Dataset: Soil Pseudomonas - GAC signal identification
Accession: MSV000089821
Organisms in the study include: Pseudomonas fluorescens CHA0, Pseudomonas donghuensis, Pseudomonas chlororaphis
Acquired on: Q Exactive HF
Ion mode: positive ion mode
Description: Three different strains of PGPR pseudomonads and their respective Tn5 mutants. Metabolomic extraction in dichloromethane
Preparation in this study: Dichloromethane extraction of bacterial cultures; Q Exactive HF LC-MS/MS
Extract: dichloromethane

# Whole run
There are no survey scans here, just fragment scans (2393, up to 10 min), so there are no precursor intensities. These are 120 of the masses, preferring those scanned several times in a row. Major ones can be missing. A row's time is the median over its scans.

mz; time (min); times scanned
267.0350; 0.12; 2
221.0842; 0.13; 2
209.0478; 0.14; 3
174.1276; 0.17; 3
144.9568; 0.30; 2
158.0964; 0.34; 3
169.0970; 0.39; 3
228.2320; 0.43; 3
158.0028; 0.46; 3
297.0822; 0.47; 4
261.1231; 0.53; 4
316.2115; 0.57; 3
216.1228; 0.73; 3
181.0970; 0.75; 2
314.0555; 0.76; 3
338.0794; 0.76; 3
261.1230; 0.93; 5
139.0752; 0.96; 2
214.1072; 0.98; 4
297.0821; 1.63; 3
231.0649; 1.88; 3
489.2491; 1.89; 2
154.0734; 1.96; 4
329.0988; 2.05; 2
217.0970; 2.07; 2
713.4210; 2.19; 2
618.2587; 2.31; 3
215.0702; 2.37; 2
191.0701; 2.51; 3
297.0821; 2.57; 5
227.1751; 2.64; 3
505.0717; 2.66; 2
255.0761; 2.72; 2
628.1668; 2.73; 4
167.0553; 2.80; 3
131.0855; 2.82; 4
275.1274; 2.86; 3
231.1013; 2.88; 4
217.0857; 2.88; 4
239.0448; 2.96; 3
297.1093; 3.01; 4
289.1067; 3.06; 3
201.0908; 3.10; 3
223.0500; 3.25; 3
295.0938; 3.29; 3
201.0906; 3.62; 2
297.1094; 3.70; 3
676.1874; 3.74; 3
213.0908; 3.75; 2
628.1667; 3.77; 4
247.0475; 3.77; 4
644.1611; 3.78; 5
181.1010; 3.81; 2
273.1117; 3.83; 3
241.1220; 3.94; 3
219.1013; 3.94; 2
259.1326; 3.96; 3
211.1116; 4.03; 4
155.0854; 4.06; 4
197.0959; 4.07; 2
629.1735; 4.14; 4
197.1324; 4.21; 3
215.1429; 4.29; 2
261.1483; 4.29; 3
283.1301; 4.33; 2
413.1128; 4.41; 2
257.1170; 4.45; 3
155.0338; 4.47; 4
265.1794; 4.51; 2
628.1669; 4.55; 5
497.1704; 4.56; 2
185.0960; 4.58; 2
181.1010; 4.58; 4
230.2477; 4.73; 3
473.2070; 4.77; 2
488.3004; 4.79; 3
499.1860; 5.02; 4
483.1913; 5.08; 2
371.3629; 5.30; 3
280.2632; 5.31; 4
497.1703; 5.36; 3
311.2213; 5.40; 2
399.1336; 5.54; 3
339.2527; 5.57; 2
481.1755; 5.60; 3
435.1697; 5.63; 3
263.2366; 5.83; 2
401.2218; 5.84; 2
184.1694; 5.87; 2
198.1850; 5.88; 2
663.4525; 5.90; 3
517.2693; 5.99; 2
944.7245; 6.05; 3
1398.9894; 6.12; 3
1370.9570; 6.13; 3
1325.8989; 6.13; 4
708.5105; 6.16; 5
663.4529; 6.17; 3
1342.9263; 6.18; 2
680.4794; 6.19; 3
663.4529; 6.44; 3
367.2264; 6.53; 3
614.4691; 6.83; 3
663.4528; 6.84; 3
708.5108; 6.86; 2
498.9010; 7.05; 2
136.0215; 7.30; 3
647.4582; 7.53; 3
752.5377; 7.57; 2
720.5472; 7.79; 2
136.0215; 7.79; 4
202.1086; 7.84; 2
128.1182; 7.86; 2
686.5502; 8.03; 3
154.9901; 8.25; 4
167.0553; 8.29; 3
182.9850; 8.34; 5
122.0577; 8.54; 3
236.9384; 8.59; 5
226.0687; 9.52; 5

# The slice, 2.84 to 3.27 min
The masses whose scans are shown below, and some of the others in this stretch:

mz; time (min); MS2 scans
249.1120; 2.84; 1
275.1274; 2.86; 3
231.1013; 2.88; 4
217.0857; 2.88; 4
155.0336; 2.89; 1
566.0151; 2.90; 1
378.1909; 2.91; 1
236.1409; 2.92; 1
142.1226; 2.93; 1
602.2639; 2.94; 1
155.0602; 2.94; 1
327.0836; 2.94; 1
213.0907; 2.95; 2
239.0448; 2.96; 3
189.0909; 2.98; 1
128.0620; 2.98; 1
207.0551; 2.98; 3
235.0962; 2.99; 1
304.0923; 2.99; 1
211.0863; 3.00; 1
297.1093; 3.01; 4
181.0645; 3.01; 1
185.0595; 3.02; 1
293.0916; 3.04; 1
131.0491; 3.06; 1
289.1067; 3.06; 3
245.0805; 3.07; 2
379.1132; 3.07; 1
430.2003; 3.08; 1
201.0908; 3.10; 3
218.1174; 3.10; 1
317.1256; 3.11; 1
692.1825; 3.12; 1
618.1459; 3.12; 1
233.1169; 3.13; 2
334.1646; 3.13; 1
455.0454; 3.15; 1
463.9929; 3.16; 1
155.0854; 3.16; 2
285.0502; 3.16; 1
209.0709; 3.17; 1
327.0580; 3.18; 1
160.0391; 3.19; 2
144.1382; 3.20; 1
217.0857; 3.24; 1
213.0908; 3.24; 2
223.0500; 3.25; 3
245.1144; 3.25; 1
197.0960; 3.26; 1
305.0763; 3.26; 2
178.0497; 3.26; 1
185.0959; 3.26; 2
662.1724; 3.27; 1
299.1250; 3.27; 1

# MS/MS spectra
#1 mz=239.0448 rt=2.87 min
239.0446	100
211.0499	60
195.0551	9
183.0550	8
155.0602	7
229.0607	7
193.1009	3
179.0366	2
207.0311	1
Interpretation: Ion formula C13H7N2O3+; adduct and structure open. (p = 0.98).
Chance of each structure for C13H8N2O4 [M+H-H2O]+: Phenacein, O=C(O)c1cc(O)cc2nc3c(O)cccc3nc12 (7%); 2,9-dihydroxyphenazine-1-carboxylic acid, O=C(O)c1c(O)ccc2nc3cccc(O)c3nc12 (5%); not listed (88%)
Fragment ions: 239.0446: precursor; 211.0499: C12H7N2O2+; 195.0551: C12H7N2O+; 183.0550: C11H7N2O+; 155.0602: C10H7N2+

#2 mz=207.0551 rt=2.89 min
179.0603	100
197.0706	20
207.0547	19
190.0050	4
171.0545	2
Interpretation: C13H8N2O2, seen as [M+H-H2O]+; assigned to phenazine-1-carboxylic acid, O=C(O)c1cccc2nc3ccccc3nc12. (p = 0.94).
Chance of each structure for C13H8N2O2 [M+H-H2O]+: phenazine-1-carboxylic acid, O=C(O)c1cccc2nc3ccccc3nc12 (94%); not listed (6%)
Fragment ions: 207.0547: precursor; 179.0603: C12H7N2+

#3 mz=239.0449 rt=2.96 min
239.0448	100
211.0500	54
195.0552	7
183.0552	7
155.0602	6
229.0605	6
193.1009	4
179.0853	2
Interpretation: Ion formula C13H7N2O3+; adduct and structure open. (p = 0.98).
Chance of each structure for C13H8N2O4 [M+H-H2O]+: Phenacein, O=C(O)c1cc(O)cc2nc3c(O)cccc3nc12 (7%); 2,9-dihydroxyphenazine-1-carboxylic acid, O=C(O)c1c(O)ccc2nc3cccc(O)c3nc12 (5%); not listed (88%)
Fragment ions: 239.0448: precursor; 211.0500: C12H7N2O2+; 195.0552: C12H7N2O+; 183.0552: C11H7N2O+; 155.0602: C10H7N2+

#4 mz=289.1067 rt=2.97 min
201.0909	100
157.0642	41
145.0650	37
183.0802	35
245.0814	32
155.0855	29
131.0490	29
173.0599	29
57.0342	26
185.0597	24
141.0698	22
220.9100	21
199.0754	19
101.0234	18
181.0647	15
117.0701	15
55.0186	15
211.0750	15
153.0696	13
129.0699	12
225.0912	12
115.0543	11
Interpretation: Ion formula C16H17O5+; adduct and structure open. (p = 0.99).
Fragment ions: 245.0814: C14H13O4+; 225.0912: C15H13O2+; 211.0750: C14H11O2+; 201.0909: C13H13O2+; 199.0754: C13H11O2+; 185.0597: C12H9O2+; 183.0802: C13H11O+; 181.0647: C13H9O+; 173.0599: C11H9O2+; 157.0642: C11H9O+; 155.0855: C12H11+; 153.0696: C12H9+; 145.0650: C10H9O+; 141.0698: C11H9+; 131.0490: C9H7O+; 129.0699: C10H9+; 117.0701: C9H9+; 115.0543: C9H7+; 101.0234: C4H5O3+; 57.0342: C3H5O+; 55.0186: C3H3O+

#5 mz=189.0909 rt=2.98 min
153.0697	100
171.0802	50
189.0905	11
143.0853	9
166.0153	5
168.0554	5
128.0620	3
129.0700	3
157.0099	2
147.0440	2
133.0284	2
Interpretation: Ion formula C12H13O2+; adduct and structure open. (p = 0.98).
Fragment ions: 189.0905: precursor; 171.0802: C12H11O+; 153.0697: C12H9+; 143.0853: C11H11+

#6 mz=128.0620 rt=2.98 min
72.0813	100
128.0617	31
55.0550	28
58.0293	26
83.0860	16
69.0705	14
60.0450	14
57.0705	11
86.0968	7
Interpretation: No confident match or formula.

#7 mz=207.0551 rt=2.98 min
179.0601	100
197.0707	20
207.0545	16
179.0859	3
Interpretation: C13H8N2O2, seen as [M+H-H2O]+; assigned to phenazine-1-carboxylic acid, O=C(O)c1cccc2nc3ccccc3nc12. (p = 0.96).
Chance of each structure for C13H8N2O2 [M+H-H2O]+: phenazine-1-carboxylic acid, O=C(O)c1cccc2nc3ccccc3nc12 (96%); not listed (4%)
Fragment ions: 207.0545: precursor; 179.0601: C12H7N2+

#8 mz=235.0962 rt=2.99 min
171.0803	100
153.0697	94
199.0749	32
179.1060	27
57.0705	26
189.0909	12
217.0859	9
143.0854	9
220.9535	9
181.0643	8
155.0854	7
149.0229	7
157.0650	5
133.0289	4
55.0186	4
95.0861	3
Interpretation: Likely formula C13H14O4 ([M+H]+, ion C13H15O4+). (p = 0.97).
Fragment ions: 217.0859: C13H13O3+; 199.0749: C13H11O2+; 189.0909: C12H13O2+; 181.0643: C13H9O+; 179.1060: C11H15O2+; 171.0803: C12H11O+; 157.0650: C11H9O+; 155.0854: C12H11+; 153.0697: C12H9+; 149.0229: C8H5O3+; 143.0854: C11H11+; 133.0289: C8H5O2+; 57.0705: C4H9+; 55.0186: C3H3O+

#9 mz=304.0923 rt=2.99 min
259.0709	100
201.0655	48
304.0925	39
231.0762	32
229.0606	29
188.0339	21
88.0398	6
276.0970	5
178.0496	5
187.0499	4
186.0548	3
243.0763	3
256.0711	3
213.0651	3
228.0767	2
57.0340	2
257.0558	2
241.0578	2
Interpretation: Best ion formula, uncertain: C14H14N3O5+. (p = 0.79).
Fragment ions: 304.0925: precursor; 259.0709: C13H11N2O4+; 231.0762: C12H11N2O3+; 229.0606: C12H9N2O3+; 201.0655: C11H9N2O2+; 188.0339: C10H6NO3+; 178.0496: C9H8NO3+; 88.0398: C3H6NO2+

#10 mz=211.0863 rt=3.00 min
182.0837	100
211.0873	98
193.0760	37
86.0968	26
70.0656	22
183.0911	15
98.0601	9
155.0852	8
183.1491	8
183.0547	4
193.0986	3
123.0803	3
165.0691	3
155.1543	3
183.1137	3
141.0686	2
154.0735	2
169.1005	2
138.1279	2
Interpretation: Likely formula C13H10N2O ([M+H]+, ion C13H11N2O+). (p = 0.90).
Chance of each structure for C13H10N2O [M+H]+: OC=Cc1nccc2c1[nH]c1ccccc12 (in silico) (7%); 2-(9H-pyrido[3,4-b]indol-4-yl)acetaldehyde, O=CCc1cncc2[nH]c3ccccc3c12 (3%); not listed (90%)
Fragment ions: 211.0873: precursor; 193.0760: C13H9N2+; 183.0911: C12H11N2+; 182.0837: C12H10N2+•; 155.0852: C12H11+

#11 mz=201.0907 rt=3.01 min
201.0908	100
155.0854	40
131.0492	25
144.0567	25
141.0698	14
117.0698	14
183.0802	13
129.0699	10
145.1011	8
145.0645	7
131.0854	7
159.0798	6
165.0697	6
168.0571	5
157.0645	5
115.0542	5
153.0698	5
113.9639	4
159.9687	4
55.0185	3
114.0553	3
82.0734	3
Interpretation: Ion formula C13H13O2+; adduct and structure open. (p = 1.00).
Fragment ions: 201.0908: precursor; 183.0802: C13H11O+; 168.0571: C12H8O+•; 165.0697: C13H9+; 159.0798: C11H11O+; 157.0645: C11H9O+; 155.0854: C12H11+; 153.0698: C12H9+; 145.1011: C11H13+; 145.0645: C10H9O+; 144.0567: C10H8O+•; 141.0698: C11H9+; 131.0854: C10H11+; 131.0492: C9H7O+; 129.0699: C10H9+; 117.0698: C9H9+; 115.0542: C9H7+; 55.0185: C3H3O+

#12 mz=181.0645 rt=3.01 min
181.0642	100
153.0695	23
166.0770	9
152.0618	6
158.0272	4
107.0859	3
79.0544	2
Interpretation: Ion formula C13H9O+; adduct and structure open. (p = 1.00).
Fragment ions: 181.0642: precursor; 153.0695: C12H9+; 152.0618: C12H8+•

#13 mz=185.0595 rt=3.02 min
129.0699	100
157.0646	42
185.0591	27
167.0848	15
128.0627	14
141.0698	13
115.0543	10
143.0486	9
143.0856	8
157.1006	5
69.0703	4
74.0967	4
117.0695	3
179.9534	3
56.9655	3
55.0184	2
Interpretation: Ion formula C12H9O2+; adduct and structure open. (p = 1.00).
Fragment ions: 185.0591: precursor; 157.0646: C11H9O+; 143.0486: C10H7O+; 141.0698: C11H9+; 129.0699: C10H9+; 128.0627: C10H8+•; 115.0543: C9H7+

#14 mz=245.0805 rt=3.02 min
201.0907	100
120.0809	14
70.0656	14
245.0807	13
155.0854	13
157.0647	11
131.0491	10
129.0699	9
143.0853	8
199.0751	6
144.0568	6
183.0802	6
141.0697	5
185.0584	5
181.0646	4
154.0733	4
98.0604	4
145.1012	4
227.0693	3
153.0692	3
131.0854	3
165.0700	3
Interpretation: Precursor ion composition C14H13O4+; no structure assigned.
Fragment ions: 245.0807: precursor; 201.0907: C13H13O2+; 199.0751: C13H11O2+; 183.0802: C13H11O+; 181.0646: C13H9O+; 157.0647: C11H9O+; 155.0854: C12H11+; 145.1012: C11H13+; 143.0853: C11H11+; 141.0697: C11H9+; 131.0491: C9H7O+; 129.0699: C10H9+

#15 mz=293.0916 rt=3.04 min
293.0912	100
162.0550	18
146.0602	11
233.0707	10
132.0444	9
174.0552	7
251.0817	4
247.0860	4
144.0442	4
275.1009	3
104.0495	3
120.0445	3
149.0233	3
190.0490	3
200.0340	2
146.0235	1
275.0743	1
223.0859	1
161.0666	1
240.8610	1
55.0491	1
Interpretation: Likely formula C17H12N2O3 ([M+H]+, ion C17H13N2O3+). (p = 0.86).
Chance of each structure for C17H12N2O3 [M+H]+: O=C1C2ON=C(c3ccccc3)C2C(=O)N1c1ccccc1 (8%); 3-(1,2-benzoxazol-3-yl)-1-phenylpyrrolidine-2,5-dione, O=C1CC(c2noc3ccccc23)C(=O)N1c1ccccc1 (7%); O=C1CC2(O)c3ccccc3N3C(=O)c4ccccc4N1C32 (4%); O=C1C2C3ON(c4ccccc43)C2C(=O)N1c1ccccc1 (3%); not listed (78%)
Fragment ions: 293.0912: precursor; 251.0817: C15H11N2O2+; 247.0860: C16H11N2O+; 233.0707: C15H9N2O+; 223.0859: C14H11N2O+; 200.0340: C11H6NO3+; 174.0552: C10H8NO2+; 162.0550: C9H8NO2+; 149.0233: C8H5O3+; 146.0602: C9H8NO+; 144.0442: C9H6NO+; 132.0444: C8H6NO+; 120.0445: C7H6NO+; 104.0495: C7H6N+

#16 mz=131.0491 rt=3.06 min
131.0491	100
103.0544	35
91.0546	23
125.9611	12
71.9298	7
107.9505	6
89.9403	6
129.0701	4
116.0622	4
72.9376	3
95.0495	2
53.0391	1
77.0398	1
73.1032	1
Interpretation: Ion formula C9H7O+; adduct and structure open. (p = 1.00). Class: Cinnamic acids and derivatives.
Fragment ions: 131.0491: precursor; 103.0544: C8H7+

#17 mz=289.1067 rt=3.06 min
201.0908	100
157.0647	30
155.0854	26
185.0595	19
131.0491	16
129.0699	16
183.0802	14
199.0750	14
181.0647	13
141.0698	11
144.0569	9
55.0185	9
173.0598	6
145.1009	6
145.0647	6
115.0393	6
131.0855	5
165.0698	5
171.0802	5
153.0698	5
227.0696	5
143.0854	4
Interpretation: Ion formula C16H17O5+; adduct and structure open. (p = 0.99).
Fragment ions: 227.0696: C14H11O3+; 201.0908: C13H13O2+; 199.0750: C13H11O2+; 185.0595: C12H9O2+; 183.0802: C13H11O+; 181.0647: C13H9O+; 173.0598: C11H9O2+; 171.0802: C12H11O+; 165.0698: C13H9+; 157.0647: C11H9O+; 155.0854: C12H11+; 153.0698: C12H9+; 145.1009: C11H13+; 145.0647: C10H9O+; 143.0854: C11H11+; 141.0698: C11H9+; 131.0855: C10H11+; 131.0491: C9H7O+; 129.0699: C10H9+; 115.0393: C5H7O3+; 55.0185: C3H3O+

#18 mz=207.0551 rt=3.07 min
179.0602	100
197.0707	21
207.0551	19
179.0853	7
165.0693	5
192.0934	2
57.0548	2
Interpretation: C13H8N2O2, seen as [M+H-H2O]+; assigned to phenazine-1-carboxylic acid, O=C(O)c1cccc2nc3ccccc3nc12. (p = 0.96).
Chance of each structure for C13H8N2O2 [M+H-H2O]+: phenazine-1-carboxylic acid, O=C(O)c1cccc2nc3ccccc3nc12 (96%); not listed (4%)
Fragment ions: 207.0551: precursor; 179.0602: C12H7N2+

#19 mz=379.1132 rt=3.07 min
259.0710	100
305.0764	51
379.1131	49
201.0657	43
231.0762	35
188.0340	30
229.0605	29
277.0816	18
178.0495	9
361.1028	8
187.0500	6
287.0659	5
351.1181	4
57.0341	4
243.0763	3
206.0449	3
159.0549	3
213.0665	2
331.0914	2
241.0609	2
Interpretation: Likely formula C17H18N2O8 ([M+H]+, ion C17H19N2O8+). (p = 0.89).
Fragment ions: 379.1131: precursor; 361.1028: C17H17N2O7+; 351.1181: C16H19N2O7+; 305.0764: C14H13N2O6+; 287.0659: C14H11N2O5+; 277.0816: C13H13N2O5+; 259.0710: C13H11N2O4+; 231.0762: C12H11N2O3+; 229.0605: C12H9N2O3+; 201.0657: C11H9N2O2+; 188.0340: C10H6NO3+; 187.0500: C10H7N2O2+; 178.0495: C9H8NO3+

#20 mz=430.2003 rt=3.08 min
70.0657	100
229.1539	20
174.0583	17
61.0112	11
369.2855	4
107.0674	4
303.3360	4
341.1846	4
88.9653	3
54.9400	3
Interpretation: Likely formula C19H31N3O6S ([M+H]+, ion C19H32N3O6S+). (p = 0.96).
Fragment ions: 174.0583: C7H12NO2S+; 70.0657: C4H8N+; 61.0112: C2H5S+

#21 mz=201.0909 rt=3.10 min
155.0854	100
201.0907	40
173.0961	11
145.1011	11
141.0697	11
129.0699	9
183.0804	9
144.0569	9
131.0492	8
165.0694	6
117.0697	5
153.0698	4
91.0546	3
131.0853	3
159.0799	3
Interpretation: Ion formula C13H13O2+; adduct and structure open. (p = 1.00).
Fragment ions: 201.0907: precursor; 183.0804: C13H11O+; 173.0961: C12H13O+; 165.0694: C13H9+; 155.0854: C12H11+; 145.1011: C11H13+; 141.0697: C11H9+; 131.0492: C9H7O+; 129.0699: C10H9+; 117.0697: C9H9+

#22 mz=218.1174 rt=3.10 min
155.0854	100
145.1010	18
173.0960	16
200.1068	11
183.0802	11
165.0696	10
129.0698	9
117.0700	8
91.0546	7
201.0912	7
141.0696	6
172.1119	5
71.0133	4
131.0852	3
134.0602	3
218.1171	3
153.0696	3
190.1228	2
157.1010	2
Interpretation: Likely formula C13H15NO2 ([M+H]+, ion C13H16NO2+). (p = 0.85).
Fragment ions: 218.1171: precursor; 201.0912: C13H13O2+; 200.1068: C13H14NO+; 183.0802: C13H11O+; 173.0960: C12H13O+; 172.1119: C12H14N+; 165.0696: C13H9+; 155.0854: C12H11+; 145.1010: C11H13+; 141.0696: C11H9+; 129.0698: C10H9+; 117.0700: C9H9+; 91.0546: C7H7+

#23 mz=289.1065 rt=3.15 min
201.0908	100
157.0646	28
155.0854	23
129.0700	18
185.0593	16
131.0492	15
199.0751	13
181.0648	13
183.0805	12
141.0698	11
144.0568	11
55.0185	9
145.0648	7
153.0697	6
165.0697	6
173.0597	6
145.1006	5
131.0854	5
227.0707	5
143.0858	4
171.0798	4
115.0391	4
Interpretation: Ion formula C16H17O5+; adduct and structure open. (p = 0.99).
Fragment ions: 227.0707: C14H11O3+; 201.0908: C13H13O2+; 199.0751: C13H11O2+; 185.0593: C12H9O2+; 183.0805: C13H11O+; 181.0648: C13H9O+; 173.0597: C11H9O2+; 171.0798: C12H11O+; 165.0697: C13H9+; 157.0646: C11H9O+; 155.0854: C12H11+; 153.0697: C12H9+; 145.1006: C11H13+; 145.0648: C10H9O+; 144.0568: C10H8O+•; 143.0858: C11H11+; 141.0698: C11H9+; 131.0854: C10H11+; 131.0492: C9H7O+; 129.0700: C10H9+; 115.0391: C5H7O3+; 55.0185: C3H3O+

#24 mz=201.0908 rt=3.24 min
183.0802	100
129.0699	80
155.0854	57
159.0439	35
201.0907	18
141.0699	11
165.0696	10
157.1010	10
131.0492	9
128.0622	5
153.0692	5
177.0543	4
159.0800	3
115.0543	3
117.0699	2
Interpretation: Comes out with scan 22, and together they fit one molecule, C13H15NO2, as [M+H]+ there and [M+H-NH3]+ here. The ion is then C13H13O2+.
Fragment ions: 201.0907: precursor; 183.0802: C13H11O+; 165.0696: C13H9+; 159.0439: C10H7O2+; 157.1010: C12H13+; 155.0854: C12H11+; 153.0692: C12H9+; 141.0699: C11H9+; 131.0492: C9H7O+; 129.0699: C10H9+

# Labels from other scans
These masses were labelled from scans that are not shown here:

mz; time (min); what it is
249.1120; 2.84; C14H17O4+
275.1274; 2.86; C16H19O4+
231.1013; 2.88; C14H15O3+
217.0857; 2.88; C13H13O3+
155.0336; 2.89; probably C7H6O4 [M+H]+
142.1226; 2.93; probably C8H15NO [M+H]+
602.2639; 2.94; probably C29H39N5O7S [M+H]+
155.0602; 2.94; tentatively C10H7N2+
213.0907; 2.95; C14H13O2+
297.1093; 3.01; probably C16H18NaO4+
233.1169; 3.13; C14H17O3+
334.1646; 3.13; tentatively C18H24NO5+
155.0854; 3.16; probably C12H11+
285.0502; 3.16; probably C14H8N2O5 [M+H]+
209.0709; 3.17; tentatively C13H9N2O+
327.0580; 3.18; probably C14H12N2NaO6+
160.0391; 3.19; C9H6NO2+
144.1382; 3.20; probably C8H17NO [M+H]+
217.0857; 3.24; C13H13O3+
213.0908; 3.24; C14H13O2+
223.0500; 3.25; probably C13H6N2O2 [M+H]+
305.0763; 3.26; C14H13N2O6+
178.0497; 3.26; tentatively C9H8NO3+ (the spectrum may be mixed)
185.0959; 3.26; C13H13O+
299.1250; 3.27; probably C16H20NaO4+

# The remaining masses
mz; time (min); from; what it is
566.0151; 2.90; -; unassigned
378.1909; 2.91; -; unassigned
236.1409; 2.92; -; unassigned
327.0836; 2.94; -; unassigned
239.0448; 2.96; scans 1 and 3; C13H7N2O3+
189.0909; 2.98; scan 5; C12H13O2+
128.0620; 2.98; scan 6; unassigned
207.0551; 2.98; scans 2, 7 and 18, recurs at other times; phenazine-1-carboxylic acid, C13H8N2O2 [M+H-H2O]+ (perhaps background, or a peak's tail)
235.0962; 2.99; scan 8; probably C13H14O4 [M+H]+
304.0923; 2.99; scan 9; tentatively C14H14N3O5+
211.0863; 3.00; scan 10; probably C13H10N2O [M+H]+
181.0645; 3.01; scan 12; C13H9O+
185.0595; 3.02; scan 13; C12H9O2+
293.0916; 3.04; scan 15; probably C17H12N2O3 [M+H]+
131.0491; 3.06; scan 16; C9H7O+
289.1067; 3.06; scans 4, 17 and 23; C16H17O5+
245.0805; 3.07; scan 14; C14H13O4+
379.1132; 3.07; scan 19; probably C17H18N2O8 [M+H]+
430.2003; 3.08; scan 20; probably C19H31N3O6S [M+H]+
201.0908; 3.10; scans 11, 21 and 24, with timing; probably [M+H-NH3]+ of the molecule that gives 218.1174 (C13H15NO2)
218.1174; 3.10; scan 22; probably C13H15NO2 [M+H]+
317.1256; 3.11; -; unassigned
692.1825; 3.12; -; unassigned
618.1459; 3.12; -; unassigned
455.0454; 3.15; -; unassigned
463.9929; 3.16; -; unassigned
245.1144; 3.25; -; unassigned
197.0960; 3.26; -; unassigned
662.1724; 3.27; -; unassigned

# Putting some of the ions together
- At 3.10 min, 2 masses probably come from one molecule, C13H15NO2: 218.1174 [M+H]+ and 201.0908 [M+H-NH3]+.